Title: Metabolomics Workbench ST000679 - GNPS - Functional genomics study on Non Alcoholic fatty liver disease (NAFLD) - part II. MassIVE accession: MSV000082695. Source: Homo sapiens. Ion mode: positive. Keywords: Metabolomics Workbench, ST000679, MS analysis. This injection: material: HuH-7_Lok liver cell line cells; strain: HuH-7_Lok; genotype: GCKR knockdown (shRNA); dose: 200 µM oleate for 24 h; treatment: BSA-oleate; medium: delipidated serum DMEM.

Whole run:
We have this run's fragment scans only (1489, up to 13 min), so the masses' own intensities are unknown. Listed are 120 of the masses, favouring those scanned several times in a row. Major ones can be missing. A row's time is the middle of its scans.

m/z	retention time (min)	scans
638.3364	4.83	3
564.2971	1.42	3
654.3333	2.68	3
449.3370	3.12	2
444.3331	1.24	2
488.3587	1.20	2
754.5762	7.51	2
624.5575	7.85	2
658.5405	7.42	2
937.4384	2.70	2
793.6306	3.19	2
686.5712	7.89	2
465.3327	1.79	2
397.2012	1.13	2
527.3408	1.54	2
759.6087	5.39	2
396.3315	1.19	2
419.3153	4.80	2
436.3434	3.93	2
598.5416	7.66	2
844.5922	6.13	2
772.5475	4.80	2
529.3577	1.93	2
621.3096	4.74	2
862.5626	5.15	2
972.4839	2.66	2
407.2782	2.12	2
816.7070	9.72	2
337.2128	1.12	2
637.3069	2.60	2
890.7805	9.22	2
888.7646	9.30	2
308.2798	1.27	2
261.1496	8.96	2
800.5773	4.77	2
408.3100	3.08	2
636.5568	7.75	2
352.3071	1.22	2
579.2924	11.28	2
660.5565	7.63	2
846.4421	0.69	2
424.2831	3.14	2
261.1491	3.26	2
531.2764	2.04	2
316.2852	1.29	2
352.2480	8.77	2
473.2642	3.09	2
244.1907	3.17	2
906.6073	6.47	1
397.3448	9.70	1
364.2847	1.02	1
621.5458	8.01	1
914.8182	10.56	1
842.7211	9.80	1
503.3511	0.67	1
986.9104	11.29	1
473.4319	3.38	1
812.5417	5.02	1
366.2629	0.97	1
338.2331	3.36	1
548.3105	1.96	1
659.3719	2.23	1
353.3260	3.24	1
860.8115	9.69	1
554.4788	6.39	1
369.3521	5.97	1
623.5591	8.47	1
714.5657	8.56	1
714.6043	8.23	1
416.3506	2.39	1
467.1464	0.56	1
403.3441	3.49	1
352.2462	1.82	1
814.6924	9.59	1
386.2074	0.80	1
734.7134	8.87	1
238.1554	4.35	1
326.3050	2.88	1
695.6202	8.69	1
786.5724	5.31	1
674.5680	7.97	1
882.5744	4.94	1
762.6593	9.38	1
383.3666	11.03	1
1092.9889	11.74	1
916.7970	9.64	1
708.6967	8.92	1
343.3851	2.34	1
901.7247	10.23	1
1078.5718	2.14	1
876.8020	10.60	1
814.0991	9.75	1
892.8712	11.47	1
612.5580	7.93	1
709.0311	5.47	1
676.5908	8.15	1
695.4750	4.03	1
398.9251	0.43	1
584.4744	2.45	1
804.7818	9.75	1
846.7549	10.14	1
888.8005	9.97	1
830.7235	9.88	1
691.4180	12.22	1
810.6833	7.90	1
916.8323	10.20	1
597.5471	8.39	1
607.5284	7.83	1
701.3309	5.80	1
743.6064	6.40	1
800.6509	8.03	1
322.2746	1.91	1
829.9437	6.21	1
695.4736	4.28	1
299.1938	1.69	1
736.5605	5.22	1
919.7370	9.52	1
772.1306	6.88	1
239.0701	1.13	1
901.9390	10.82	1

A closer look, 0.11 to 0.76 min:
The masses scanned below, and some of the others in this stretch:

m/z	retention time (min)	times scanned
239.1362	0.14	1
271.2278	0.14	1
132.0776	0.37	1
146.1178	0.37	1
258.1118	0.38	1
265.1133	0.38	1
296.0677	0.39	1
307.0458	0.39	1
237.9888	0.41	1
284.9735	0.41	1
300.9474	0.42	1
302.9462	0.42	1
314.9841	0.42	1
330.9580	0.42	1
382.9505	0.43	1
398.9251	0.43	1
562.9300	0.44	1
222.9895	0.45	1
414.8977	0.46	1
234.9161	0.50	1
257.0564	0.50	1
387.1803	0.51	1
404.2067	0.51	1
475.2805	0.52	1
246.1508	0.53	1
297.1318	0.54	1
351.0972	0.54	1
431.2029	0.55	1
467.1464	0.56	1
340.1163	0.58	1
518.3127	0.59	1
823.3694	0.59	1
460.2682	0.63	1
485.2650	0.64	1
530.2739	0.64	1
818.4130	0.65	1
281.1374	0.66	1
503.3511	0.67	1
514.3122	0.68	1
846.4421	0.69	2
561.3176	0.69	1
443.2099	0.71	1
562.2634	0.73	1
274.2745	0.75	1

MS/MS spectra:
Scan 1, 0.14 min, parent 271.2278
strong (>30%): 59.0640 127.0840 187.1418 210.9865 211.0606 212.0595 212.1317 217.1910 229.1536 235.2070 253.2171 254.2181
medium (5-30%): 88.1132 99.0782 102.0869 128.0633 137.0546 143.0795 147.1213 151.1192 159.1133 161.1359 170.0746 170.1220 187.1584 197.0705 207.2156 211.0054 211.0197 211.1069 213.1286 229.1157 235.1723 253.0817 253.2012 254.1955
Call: Tentative composition C16H31O3+.

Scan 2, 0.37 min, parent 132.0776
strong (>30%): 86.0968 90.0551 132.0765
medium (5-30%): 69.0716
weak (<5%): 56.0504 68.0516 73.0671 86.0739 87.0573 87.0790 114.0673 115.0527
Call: Ion formula C4H10N3O2+; adduct and structure open.

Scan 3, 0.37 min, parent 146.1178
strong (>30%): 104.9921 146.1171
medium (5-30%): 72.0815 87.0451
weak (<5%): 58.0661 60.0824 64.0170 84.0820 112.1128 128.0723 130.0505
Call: Ion formula C7H16NO2+; adduct and structure open.

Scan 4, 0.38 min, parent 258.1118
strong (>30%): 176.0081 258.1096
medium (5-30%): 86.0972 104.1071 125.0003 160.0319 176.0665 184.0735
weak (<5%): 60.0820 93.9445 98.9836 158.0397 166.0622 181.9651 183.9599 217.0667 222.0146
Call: Ion formula C8H21NO6P+; adduct and structure open.

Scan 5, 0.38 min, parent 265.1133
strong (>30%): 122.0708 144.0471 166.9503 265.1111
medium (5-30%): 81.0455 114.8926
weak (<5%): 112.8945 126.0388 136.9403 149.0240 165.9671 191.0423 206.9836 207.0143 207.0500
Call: Ion formula C12H17N4OS+; adduct and structure open.
Peaks:
  81.0455: C4H5N2+
  122.0708: C6H8N3+
  144.0471: C6H10NOS+
  265.1111: C12H17N4OS+ (precursor)

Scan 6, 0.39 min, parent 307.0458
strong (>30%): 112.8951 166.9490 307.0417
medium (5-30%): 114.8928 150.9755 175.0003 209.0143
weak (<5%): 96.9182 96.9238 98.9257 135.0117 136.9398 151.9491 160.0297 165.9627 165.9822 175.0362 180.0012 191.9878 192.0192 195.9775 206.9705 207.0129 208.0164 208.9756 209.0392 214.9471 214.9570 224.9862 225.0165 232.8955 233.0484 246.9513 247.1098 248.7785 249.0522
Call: Likely inorganic or metal-containing ion.

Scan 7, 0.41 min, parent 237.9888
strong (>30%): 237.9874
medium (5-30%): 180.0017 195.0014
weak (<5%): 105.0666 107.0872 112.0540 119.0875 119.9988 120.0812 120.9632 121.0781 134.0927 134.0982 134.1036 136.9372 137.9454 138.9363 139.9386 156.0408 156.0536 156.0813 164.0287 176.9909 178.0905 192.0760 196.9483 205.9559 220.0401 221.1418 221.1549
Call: No formula scored well. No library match.

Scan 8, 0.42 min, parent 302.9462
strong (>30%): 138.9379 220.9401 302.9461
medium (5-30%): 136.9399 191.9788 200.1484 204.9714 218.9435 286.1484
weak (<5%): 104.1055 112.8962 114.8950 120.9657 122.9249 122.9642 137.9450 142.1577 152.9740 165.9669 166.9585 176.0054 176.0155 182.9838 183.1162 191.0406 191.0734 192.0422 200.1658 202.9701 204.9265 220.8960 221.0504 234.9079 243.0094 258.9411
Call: Likely inorganic or metal-containing ion.

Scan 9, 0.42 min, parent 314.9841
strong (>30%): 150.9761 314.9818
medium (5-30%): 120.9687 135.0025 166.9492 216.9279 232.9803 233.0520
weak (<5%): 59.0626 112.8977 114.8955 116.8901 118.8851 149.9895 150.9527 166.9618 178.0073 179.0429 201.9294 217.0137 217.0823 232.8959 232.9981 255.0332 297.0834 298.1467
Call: Likely inorganic or metal-containing ion.

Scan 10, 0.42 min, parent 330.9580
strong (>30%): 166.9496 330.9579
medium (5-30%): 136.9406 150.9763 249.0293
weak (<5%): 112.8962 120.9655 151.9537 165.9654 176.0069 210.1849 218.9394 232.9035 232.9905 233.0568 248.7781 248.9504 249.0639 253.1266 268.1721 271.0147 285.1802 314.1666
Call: Likely inorganic or metal-containing ion.

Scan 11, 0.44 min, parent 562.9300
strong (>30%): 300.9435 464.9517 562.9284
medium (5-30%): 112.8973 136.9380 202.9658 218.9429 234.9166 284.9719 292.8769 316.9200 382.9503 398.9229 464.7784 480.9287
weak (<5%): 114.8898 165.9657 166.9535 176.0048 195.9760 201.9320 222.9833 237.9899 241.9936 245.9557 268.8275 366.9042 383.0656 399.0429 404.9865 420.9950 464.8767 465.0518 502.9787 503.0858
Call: Likely inorganic or metal-containing ion.

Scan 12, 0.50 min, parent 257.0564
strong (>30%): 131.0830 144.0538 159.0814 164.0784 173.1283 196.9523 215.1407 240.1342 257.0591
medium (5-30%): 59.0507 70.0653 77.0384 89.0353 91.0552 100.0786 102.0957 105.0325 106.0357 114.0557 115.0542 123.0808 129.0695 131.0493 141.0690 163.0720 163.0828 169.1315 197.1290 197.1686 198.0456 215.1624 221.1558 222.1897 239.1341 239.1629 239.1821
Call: Fragments with one fitting formula: 129.0695 C10H9+, 115.0542 C9H7+, 91.0552 C7H7+, 77.0384 C6H5+. No formula scored well. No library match.

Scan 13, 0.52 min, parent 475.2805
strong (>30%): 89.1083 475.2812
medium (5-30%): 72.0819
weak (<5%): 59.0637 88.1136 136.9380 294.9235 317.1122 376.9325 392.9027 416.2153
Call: Fragments with one fitting formula: 89.1083 C4H13N2+, 72.0819 C4H10N+. Candidate ion formulas, none certain: C26H39N2O6+, score 0.09. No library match.

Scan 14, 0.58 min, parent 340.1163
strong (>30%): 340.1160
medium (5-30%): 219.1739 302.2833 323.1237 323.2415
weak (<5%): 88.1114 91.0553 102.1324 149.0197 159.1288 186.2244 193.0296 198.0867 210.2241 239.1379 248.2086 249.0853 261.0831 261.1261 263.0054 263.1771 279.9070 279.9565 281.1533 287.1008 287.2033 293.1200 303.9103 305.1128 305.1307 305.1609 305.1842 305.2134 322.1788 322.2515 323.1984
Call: Fragments with one fitting formula: 91.0553 C7H7+, 88.1114 C5H14N+. Possible markers: 91.0553 (benzyl or tropylium). No formula scored well. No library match.

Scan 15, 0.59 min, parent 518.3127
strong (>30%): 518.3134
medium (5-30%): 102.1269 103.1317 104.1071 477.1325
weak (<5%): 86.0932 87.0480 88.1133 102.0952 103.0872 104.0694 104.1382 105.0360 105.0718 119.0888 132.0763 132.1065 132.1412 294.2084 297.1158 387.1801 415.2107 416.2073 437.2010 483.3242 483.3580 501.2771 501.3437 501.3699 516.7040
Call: Fragments with one fitting formula: 104.1071 C5H14NO+, 104.0694 C4H10NO2+, 103.0872 C4H11N2O+, 102.1269 C6H16N+. Possible markers: 104.1071 (choline). No formula scored well. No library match.

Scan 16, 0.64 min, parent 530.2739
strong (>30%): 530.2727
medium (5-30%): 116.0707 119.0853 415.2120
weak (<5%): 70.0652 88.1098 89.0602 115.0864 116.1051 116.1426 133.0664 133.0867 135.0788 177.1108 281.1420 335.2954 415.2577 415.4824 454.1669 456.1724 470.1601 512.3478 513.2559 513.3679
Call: Fragments with one fitting formula: 119.0853 C9H11+, 116.1426 C7H18N+, 116.0707 C5H10NO2+, 70.0652 C4H8N+. No formula scored well. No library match.

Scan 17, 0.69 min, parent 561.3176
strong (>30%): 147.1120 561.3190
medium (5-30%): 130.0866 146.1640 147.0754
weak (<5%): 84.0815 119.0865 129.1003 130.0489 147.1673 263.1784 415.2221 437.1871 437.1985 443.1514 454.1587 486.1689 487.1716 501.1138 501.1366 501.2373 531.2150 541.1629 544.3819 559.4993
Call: Fragments with one fitting formula: 147.1120 C6H15N2O2+, 147.0754 C5H11N2O3+, 146.1640 C7H20N3+, 84.0815 C5H10N+. No formula scored well. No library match.

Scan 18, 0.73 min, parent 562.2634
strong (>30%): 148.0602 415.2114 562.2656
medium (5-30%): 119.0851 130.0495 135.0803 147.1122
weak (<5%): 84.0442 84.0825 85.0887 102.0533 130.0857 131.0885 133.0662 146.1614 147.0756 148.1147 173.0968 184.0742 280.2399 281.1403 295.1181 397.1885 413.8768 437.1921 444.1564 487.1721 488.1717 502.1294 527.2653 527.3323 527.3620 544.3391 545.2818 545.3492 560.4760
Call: Fragments with one fitting formula: 147.1122 C6H15N2O2+, 130.0495 C5H8NO3+, 119.0851 C9H11+. No formula scored well. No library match.

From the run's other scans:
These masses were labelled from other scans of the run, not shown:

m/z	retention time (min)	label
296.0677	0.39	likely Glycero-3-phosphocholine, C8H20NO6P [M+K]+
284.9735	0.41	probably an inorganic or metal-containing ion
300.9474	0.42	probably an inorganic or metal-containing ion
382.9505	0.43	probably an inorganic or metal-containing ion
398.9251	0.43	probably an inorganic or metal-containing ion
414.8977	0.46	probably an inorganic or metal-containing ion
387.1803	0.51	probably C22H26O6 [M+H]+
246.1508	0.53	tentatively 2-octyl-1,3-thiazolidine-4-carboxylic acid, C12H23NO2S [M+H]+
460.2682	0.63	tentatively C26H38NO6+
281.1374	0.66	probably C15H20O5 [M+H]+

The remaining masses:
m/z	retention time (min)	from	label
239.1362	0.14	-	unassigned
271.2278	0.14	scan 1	tentatively C16H31O3+
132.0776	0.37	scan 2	probably C4H10N3O2+
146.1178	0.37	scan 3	probably C7H16NO2+
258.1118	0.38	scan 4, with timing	probably [M+H]+ of the molecule that gives 296.0677 (likely Glycero-3-phosphocholine)
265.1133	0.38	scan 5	C12H17N4OS+
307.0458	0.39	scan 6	probably an inorganic or metal-containing ion
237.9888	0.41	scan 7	unassigned
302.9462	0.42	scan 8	probably an inorganic or metal-containing ion
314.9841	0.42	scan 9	probably an inorganic or metal-containing ion
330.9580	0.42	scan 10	probably an inorganic or metal-containing ion
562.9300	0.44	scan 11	probably an inorganic or metal-containing ion
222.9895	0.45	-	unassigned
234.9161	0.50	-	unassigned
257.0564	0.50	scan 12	unassigned
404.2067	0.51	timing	probably [M+NH4]+ of the molecule that gives 387.1803 (C22H26O6)
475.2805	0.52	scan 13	unassigned
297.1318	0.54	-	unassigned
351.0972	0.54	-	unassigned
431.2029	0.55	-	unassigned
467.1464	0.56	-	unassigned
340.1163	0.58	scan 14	unassigned
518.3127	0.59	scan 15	unassigned
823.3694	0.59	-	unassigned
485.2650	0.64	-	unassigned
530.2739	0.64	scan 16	unassigned
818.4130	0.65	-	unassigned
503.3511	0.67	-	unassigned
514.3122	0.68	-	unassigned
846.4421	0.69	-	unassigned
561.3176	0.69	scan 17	unassigned
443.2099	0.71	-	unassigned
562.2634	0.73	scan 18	unassigned
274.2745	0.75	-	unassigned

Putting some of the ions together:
- At 0.39 min, 2 masses probably come from one molecule, likely Glycero-3-phosphocholine (C8H20NO6P): 296.0677 [M+K]+ and 258.1118 [M+H]+.
- At 0.51 min, 2 masses probably come from one molecule, C22H26O6: 387.1803 [M+H]+ and 404.2067 [M+NH4]+.